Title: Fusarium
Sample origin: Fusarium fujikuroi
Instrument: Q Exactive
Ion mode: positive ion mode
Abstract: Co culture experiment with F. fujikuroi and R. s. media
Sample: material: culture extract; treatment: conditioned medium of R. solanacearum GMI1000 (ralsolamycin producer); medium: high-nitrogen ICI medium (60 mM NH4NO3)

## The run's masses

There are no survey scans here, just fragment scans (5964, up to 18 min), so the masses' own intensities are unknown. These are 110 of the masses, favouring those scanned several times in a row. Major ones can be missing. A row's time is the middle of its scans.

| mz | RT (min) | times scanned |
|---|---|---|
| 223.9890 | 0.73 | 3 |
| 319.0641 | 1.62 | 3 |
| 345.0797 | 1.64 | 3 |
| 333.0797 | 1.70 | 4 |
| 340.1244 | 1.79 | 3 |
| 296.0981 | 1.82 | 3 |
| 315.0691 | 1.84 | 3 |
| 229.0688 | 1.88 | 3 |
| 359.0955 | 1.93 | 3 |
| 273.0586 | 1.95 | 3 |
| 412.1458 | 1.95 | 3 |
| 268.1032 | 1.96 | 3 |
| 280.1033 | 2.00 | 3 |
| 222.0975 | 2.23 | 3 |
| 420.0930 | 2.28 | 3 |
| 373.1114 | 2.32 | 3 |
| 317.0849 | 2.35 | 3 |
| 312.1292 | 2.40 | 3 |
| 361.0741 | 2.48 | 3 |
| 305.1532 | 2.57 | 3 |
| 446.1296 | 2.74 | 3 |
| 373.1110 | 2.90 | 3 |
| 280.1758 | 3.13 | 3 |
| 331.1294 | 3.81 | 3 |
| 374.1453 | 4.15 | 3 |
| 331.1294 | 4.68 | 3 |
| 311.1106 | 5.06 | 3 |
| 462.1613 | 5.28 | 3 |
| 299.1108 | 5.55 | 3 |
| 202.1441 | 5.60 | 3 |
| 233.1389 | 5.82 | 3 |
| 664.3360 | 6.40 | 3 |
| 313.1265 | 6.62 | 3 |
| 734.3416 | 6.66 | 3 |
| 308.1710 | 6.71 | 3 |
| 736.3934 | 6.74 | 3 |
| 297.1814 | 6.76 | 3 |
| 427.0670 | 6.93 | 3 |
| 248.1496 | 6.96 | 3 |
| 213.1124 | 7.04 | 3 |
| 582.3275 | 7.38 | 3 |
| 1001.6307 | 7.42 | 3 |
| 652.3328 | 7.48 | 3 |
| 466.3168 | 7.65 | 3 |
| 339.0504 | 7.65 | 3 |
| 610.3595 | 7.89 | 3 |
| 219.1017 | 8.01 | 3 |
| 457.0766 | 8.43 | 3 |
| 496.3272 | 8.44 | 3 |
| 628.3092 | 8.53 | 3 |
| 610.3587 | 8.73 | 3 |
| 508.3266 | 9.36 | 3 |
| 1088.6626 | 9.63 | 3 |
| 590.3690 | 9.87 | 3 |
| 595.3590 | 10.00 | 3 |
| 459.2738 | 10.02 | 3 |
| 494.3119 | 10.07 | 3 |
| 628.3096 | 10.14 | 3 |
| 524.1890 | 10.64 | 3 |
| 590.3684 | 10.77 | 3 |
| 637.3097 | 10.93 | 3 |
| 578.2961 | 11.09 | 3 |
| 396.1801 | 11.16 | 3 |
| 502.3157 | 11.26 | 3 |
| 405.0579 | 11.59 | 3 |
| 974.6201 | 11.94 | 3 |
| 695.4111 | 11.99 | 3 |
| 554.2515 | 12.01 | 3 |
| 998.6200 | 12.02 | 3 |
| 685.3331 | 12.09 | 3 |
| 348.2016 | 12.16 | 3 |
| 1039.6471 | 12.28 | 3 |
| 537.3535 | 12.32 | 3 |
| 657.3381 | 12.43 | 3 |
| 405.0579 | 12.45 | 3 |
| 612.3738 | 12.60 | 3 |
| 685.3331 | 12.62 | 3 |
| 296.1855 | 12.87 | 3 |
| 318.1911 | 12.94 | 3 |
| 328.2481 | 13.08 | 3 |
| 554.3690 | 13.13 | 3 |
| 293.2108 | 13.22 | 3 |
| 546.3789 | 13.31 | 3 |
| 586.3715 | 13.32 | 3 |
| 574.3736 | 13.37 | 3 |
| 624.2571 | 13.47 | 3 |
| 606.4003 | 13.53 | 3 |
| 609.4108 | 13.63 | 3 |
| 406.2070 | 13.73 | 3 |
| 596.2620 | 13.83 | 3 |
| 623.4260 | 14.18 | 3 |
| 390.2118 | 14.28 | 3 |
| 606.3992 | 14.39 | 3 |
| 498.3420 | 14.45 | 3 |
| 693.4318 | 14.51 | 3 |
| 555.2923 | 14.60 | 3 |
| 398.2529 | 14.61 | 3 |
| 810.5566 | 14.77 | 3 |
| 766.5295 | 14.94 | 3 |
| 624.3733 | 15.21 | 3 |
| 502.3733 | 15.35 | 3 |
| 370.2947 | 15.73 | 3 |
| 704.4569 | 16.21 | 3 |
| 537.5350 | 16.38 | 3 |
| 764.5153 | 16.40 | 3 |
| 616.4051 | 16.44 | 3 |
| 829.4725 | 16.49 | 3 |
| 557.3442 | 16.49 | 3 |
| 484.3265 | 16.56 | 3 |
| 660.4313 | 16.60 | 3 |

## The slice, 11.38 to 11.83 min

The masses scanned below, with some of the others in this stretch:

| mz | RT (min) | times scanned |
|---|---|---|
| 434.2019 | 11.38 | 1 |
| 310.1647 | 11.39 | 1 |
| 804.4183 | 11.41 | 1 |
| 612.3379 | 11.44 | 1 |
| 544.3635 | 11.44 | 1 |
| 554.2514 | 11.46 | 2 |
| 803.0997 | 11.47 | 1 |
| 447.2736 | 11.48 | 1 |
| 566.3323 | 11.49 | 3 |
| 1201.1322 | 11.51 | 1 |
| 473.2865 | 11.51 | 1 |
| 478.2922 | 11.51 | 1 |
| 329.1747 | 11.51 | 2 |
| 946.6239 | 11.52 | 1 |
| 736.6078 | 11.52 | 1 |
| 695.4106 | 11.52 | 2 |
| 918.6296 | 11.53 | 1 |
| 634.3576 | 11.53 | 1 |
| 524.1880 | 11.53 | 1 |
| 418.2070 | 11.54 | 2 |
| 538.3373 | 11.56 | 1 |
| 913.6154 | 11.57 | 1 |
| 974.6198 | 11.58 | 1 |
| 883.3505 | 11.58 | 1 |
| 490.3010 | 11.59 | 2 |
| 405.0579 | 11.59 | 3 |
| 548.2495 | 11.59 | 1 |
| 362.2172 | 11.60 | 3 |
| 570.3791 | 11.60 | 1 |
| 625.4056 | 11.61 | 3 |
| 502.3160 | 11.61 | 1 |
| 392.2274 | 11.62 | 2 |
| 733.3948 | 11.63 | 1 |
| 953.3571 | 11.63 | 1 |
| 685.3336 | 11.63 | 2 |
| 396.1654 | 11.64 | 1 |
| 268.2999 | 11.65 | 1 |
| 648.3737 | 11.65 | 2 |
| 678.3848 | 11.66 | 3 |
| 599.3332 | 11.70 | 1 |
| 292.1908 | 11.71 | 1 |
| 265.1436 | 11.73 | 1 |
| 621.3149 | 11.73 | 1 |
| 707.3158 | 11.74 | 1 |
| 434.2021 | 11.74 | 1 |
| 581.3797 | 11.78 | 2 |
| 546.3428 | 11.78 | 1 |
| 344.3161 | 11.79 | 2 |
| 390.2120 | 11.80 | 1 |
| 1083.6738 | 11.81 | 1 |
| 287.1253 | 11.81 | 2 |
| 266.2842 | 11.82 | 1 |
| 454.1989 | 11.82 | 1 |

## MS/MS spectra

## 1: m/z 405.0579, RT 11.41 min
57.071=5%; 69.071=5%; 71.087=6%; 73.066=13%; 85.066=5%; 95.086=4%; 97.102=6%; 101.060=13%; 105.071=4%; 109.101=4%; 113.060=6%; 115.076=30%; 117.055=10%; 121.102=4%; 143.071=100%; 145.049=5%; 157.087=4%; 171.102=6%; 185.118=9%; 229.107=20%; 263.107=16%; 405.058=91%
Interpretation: Tentative composition C20H14NaO8+. This ion alone may not settle the call.

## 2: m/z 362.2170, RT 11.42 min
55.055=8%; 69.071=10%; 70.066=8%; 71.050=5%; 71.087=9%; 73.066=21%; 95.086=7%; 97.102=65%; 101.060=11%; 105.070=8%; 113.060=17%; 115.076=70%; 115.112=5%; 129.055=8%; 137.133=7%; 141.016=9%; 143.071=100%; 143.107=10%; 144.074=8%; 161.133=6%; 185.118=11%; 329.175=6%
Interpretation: Likely formula C17H28O7 ([M+NH4]+, ion C17H32NO7+).
Peak assignments: 55.055 = C4H7+ | 69.071 = C5H9+ | 71.050 = C4H7O+ | 71.087 = C5H11+ | 73.066 = C4H9O+ | 95.086 = C7H11+ | 97.102 = C7H13+ | 101.060 = C5H9O2+ | 105.070 = C8H9+ | 113.060 = C6H9O2+ | 115.076 = C6H11O2+ | 115.112 = C7H15O+ | 129.055 = C6H9O3+ | 137.133 = C10H17+ | 143.107 = C8H15O2+ | 161.133 = C12H17+ | 185.118 = C10H17O3+

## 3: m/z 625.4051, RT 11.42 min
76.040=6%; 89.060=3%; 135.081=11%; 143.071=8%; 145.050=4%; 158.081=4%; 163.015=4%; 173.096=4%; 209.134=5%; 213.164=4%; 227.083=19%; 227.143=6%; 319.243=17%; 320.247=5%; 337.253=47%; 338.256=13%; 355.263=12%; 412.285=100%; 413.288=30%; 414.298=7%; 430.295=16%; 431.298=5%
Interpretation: Likely formula C33H53NO9 ([M+NH4]+, ion C33H57N2O9+).
Possible structures for C33H53NO9 [M+NH4]+ (probability): CC(CCC(=O)NCC(=O)O)C1CCC2C3C(O)CC4CC(OC(=O)CCCCCC(=O)O)CCC4(C)C3CC(O)C12C (in silico) 0.21 | not listed 0.79
Peak assignments: 76.040 = C2H6NO2+ | 135.081 = C9H11O+ | 145.050 = C6H9O4+ | 158.081 = C7H12NO3+ | 173.096 = C12H13O+ | 209.134 = C16H17+ | 227.143 = C16H19O+ | 319.243 = C24H31+ | 337.253 = C24H33O+ | 412.285 = C23H40O6+• | 430.295 = C26H40NO4+

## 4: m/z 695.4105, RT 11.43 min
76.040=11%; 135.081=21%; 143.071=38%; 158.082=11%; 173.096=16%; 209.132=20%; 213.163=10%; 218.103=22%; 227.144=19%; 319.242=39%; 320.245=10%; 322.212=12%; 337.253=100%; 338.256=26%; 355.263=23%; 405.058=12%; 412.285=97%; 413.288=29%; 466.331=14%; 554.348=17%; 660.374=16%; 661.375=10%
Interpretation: Likely formula C36H55NO11 ([M+NH4]+, ion C36H59N2O11+). Class: Steroids and steroid derivatives.
Peak assignments: 76.040 = C2H6NO2+ | 135.081 = C9H11O+ | 158.082 = C7H12NO3+ | 173.096 = C12H13O+ | 218.103 = C9H16NO5+ | 227.144 = C16H19O+ | 319.242 = C24H31+ | 337.253 = C24H33O+ | 355.263 = C24H35O2+ | 412.285 = C26H38NO3+ | 466.331 = C27H46O6+• | 554.348 = C33H48NO6+

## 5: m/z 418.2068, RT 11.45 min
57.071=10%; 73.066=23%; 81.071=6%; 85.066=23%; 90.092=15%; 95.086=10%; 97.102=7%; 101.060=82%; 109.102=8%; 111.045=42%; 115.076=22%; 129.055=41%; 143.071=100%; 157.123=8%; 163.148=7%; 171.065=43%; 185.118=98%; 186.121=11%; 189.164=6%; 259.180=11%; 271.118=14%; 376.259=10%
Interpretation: Tentative formulas, best first: C19H32NO9+, score 0.79. Under C19H32NO9+: fragment formulas: 271.118 C13H19O6+, 189.164 C14H21+, 185.118 C10H17O3+, 171.065 C8H11O4+, 163.148 C12H19+, 157.123 C9H17O2+, 129.055 C6H9O3+, 115.076 C6H11O2+, 111.045 C6H7O2+, 109.102 C8H13+, 101.060 C5H9O2+, 97.102 C7H13+, 95.086 C7H11+, 85.066 C5H9O+, 81.071 C6H9+, 73.066 C4H9O+, 57.071 C4H9+.

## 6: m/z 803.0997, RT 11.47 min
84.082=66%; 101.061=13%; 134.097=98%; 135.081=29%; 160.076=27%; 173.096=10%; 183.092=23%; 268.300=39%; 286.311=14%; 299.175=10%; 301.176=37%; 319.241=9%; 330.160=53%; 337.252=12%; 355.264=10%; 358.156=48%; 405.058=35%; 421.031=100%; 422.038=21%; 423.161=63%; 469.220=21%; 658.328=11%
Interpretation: Fragments with one fitting formula: 135.081 C9H11O+, 134.097 C9H12N+, 101.061 C5H9O2+, 84.082 C5H10N+.

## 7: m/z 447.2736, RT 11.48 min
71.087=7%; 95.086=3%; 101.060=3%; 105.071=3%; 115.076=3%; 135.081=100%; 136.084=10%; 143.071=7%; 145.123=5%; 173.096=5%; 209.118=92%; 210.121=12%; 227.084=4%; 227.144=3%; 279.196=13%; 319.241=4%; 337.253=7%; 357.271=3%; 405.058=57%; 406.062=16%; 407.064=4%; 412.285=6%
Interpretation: Likely formula C26H38O6 ([M+H]+, ion C26H39O6+). Class: Benzene and substituted derivatives.
Peak assignments: 71.087 = C5H11+ | 135.081 = C9H11O+ | 145.123 = C8H17O2+ | 173.096 = C12H13O+ | 209.118 = C12H17O3+ | 279.196 = C17H27O3+ | 337.253 = C24H33O+

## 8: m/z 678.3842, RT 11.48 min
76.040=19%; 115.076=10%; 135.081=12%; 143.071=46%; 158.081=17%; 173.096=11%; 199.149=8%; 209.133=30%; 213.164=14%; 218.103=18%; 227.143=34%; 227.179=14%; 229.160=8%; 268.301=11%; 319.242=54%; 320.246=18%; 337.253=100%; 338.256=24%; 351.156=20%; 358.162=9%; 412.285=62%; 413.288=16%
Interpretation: Tentative composition C36H56NO11+.
Peak assignments: 76.040 = C2H6NO2+ | 115.076 = C6H11O2+ | 135.081 = C9H11O+ | 158.081 = C7H12NO3+ | 173.096 = C12H13O+ | 199.149 = C15H19+ | 209.133 = C16H17+ | 213.164 = C16H21+ | 218.103 = C9H16NO5+ | 227.143 = C16H19O+ | 229.160 = C16H21O+ | 268.301 = C18H38N+ | 319.242 = C24H31+ | 337.253 = C24H33O+ | 358.162 = C27H20N+ | 412.285 = C26H38NO3+

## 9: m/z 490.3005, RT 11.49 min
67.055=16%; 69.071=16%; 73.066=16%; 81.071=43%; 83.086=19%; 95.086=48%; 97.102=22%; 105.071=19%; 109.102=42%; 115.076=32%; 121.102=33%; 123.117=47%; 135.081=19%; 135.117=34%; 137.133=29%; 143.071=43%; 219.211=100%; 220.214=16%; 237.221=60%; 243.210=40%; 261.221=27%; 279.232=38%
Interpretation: Tentative composition C24H44NO9+.
Peak assignments: 67.055 = C5H7+ | 69.071 = C5H9+ | 73.066 = C4H9O+ | 81.071 = C6H9+ | 83.086 = C6H11+ | 95.086 = C7H11+ | 97.102 = C7H13+ | 105.071 = C8H9+ | 109.102 = C8H13+ | 115.076 = C6H11O2+ | 121.102 = C9H13+ | 123.117 = C9H15+ | 135.081 = C9H11O+ | 135.117 = C10H15+ | 137.133 = C10H17+ | 219.211 = C16H27+ | 237.221 = C16H29O+ | 279.232 = C18H31O2+

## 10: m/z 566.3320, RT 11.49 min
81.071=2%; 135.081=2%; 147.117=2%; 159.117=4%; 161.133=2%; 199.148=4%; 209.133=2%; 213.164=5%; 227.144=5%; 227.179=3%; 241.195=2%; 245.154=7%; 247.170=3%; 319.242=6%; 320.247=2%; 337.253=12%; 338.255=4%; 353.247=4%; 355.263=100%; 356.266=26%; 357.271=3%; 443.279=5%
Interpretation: Composition C30H48NO9+; not identified further. Class: Steroids and steroid derivatives.
Peak assignments: 213.164 = C16H21+ | 227.144 = C16H19O+ | 245.154 = C16H21O2+ | 337.253 = C24H33O+ | 353.247 = C24H33O2+ | 355.263 = C24H35O2+ | 443.279 = C27H39O5+

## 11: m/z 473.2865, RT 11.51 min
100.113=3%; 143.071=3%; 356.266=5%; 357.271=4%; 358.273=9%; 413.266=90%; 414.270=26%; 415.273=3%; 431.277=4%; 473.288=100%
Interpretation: Likely formula C26H42O6 ([M+Na]+, ion C26H42NaO6+). Class: Steroids and steroid derivatives.
Peak assignments: 413.266 = C24H38NaO4+ (C2H4O2 lost) | 431.277 = C24H40NaO5+ (C2H2O lost) | 473.288 = C26H42NaO6+ (precursor)

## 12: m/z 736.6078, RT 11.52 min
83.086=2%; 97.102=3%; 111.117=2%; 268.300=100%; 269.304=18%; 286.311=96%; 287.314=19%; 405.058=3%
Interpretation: Tentative formulas, best first: C44H82NO7+, score 0.77. The first would be C44H81NO7 as [M+H]+. Under C44H82NO7+: fragments: 286.311 C18H40NO+, 268.300 C18H38N+.

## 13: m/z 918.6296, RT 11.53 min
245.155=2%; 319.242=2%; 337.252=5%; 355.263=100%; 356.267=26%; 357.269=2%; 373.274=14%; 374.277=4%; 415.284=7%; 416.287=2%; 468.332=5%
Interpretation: Tentative composition C52H88NO12+. This ion alone may not settle the call.
Peak assignments: 355.263 = C24H35O2+ | 373.274 = C24H37O3+ | 415.284 = C26H39O4+ | 468.332 = C26H46NO6+

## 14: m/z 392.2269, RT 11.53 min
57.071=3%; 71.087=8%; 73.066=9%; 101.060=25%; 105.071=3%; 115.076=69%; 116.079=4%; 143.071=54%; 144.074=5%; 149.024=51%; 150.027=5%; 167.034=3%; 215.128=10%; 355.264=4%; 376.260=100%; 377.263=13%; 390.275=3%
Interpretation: Likely formula C18H30O8 ([M+NH4]+, ion C18H34NO8+).
Peak assignments: 71.087 = C5H11+ | 73.066 = C4H9O+ | 101.060 = C5H9O2+ | 115.076 = C6H11O2+ | 149.024 = C8H5O3+ | 215.128 = C11H19O4+

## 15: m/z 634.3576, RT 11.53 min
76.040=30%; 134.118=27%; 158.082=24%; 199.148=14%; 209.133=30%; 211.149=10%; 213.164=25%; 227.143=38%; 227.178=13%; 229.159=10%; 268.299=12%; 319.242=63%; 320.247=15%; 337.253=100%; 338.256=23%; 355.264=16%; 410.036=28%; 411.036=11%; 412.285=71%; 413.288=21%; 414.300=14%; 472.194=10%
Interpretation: Fragments with one fitting formula: 158.082 C7H12NO3+, 134.118 C6H16NO2+.

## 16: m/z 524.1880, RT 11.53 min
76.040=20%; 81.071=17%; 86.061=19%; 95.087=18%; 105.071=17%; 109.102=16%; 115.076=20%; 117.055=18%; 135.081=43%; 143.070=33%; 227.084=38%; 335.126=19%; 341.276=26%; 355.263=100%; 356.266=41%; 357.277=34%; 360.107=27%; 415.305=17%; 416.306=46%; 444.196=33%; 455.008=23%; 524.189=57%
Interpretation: Fragments with one fitting formula: 135.081 C9H11O+, 117.055 C5H9O3+, 115.076 C6H11O2+, 109.102 C8H13+, 105.071 C8H9+, 95.087 C7H11+, 86.061 C4H8NO+.

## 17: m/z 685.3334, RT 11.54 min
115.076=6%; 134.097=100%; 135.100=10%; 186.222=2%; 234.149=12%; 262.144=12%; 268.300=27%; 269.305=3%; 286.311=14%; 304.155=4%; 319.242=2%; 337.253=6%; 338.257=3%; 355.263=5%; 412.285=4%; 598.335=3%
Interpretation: Fragments with one fitting formula: 134.097 C9H12N+, 115.076 C6H11O2+.

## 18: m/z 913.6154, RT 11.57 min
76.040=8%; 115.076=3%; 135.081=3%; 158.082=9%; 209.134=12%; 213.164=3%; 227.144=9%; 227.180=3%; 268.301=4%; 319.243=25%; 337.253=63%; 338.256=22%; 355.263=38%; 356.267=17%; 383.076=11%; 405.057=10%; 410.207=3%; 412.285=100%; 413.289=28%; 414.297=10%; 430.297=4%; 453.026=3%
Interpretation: Composition C52H85N2O11+; not identified further.
Peak assignments: 76.040 = C2H6NO2+ | 158.082 = C7H12NO3+ | 209.134 = C16H17+ | 227.144 = C16H19O+ | 268.301 = C18H38N+ | 319.243 = C24H31+ | 337.253 = C24H33O+ | 355.263 = C24H35O2+ | 383.076 = C20H15O8+ | 412.285 = C26H38NO3+

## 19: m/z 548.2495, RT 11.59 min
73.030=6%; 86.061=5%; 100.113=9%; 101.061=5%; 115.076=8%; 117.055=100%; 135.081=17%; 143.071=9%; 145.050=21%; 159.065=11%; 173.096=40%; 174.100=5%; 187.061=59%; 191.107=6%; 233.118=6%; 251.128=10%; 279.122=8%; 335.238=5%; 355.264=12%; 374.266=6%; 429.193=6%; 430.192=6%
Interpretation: Tentative composition C29H42NO5S2+.
Peak assignments: 73.030 = C3H5O2+ | 86.061 = C4H8NO+ | 100.113 = C6H14N+ | 101.061 = C5H9O2+ | 115.076 = C6H11O2+ | 117.055 = C5H9O3+ | 135.081 = C9H11O+ | 145.050 = C6H9O4+ | 159.065 = C7H11O4+ | 173.096 = C12H13O+ | 187.061 = C8H11O5+ | 191.107 = C12H15O2+ | 233.118 = C14H17O3+ | 251.128 = C14H19O4+ | 279.122 = C19H19S+ | 335.238 = C24H31O+ | 355.264 = C24H35O2+ | 429.193 = C25H33O2S2+

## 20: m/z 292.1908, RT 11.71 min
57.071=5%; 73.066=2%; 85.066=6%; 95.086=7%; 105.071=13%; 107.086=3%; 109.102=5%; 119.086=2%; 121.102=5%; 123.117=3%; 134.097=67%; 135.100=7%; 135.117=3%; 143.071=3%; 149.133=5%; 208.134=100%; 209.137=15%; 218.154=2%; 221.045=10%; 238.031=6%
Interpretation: Likely formula C17H25NO3 ([M+H]+, ion C17H26NO3+). Class: Carboxylic acids and derivatives.
Peak assignments: 57.071 = C4H9+ | 85.066 = C5H9O+ | 95.086 = C7H11+ | 105.071 = C8H9+ | 109.102 = C8H13+ | 121.102 = C9H13+ | 134.097 = C9H12N+ | 149.133 = C11H17+ | 208.134 = C12H18NO2+ (C5H8O lost)

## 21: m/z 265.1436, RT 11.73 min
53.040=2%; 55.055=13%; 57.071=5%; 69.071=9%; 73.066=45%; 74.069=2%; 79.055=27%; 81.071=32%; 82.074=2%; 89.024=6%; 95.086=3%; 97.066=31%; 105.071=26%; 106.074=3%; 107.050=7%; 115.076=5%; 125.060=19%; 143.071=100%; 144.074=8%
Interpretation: Likely formula C15H20O4 ([M+H]+, ion C15H21O4+).
Peak assignments: 55.055 = C4H7+ | 57.071 = C4H9+ | 69.071 = C5H9+ | 73.066 = C4H9O+ | 79.055 = C6H7+ | 81.071 = C6H9+ | 89.024 = C3H5O3+ | 97.066 = C6H9O+ | 105.071 = C8H9+ | 107.050 = C7H7O+ | 115.076 = C6H11O2+ | 125.060 = C7H9O2+

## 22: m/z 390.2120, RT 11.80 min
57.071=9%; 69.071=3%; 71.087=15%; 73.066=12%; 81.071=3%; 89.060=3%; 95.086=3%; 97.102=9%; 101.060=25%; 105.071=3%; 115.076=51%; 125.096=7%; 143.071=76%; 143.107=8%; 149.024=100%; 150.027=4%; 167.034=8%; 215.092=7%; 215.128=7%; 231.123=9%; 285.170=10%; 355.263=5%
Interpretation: Fragments with one fitting formula: 143.107 C8H15O2+, 125.096 C8H13O+, 115.076 C6H11O2+, 101.060 C5H9O2+, 97.102 C7H13+.

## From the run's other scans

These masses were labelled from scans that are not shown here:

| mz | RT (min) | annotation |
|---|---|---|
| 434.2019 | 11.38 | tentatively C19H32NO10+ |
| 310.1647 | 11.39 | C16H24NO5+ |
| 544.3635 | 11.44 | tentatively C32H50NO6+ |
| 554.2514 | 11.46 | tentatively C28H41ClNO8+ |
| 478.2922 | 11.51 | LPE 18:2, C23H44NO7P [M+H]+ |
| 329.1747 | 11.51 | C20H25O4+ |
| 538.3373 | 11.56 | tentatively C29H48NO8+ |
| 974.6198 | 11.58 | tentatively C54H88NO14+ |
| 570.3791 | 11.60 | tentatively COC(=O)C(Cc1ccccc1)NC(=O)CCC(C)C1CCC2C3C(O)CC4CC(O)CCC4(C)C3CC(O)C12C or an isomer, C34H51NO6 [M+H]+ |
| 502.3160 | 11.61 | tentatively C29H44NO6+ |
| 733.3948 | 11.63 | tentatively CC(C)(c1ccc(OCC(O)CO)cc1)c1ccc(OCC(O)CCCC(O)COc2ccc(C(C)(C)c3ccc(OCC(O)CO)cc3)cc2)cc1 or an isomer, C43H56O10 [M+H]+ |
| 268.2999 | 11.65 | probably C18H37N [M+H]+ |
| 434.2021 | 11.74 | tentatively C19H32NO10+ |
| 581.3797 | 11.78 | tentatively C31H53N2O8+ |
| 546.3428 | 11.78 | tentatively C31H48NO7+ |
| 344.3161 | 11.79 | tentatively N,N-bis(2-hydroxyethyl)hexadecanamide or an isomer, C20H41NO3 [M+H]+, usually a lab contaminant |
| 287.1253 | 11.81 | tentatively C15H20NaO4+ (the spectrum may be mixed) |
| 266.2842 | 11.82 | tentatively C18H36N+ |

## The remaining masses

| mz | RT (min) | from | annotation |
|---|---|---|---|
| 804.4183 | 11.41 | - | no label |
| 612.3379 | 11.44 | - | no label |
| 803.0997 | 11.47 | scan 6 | no label |
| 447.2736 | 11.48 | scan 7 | probably C26H38O6 [M+H]+ |
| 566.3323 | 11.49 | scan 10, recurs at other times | C30H48NO9+ (perhaps background, or a peak's tail) |
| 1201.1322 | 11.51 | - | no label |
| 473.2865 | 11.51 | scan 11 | probably C26H42O6 [M+Na]+ |
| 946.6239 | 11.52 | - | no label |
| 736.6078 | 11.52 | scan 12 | no label |
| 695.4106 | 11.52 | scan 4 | probably C36H55NO11 [M+NH4]+ |
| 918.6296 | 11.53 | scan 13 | tentatively C52H88NO12+ |
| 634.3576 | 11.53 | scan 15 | no label |
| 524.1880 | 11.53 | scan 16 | no label |
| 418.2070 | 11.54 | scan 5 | no label |
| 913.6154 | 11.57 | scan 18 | C52H85N2O11+ |
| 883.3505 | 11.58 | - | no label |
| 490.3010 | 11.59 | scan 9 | tentatively C24H44NO9+ |
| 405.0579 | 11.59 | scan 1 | tentatively C20H14NaO8+ |
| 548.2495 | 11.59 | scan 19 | tentatively C29H42NO5S2+ |
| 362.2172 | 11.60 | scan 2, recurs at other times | probably C17H28O7 [M+NH4]+ (perhaps background, or a peak's tail) |
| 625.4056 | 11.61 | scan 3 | probably C33H53NO9 [M+NH4]+ |
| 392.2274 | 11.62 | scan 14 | probably C18H30O8 [M+NH4]+ |
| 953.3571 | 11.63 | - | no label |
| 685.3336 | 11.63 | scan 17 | no label |
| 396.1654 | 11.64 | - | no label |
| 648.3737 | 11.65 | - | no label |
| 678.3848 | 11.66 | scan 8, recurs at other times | tentatively C36H56NO11+ (perhaps background, or a peak's tail) |
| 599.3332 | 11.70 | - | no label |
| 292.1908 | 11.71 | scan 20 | probably C17H25NO3 [M+H]+ |
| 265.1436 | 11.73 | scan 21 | probably C15H20O4 [M+H]+ |
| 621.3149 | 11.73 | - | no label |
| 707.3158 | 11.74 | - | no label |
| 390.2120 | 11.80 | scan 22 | no label |
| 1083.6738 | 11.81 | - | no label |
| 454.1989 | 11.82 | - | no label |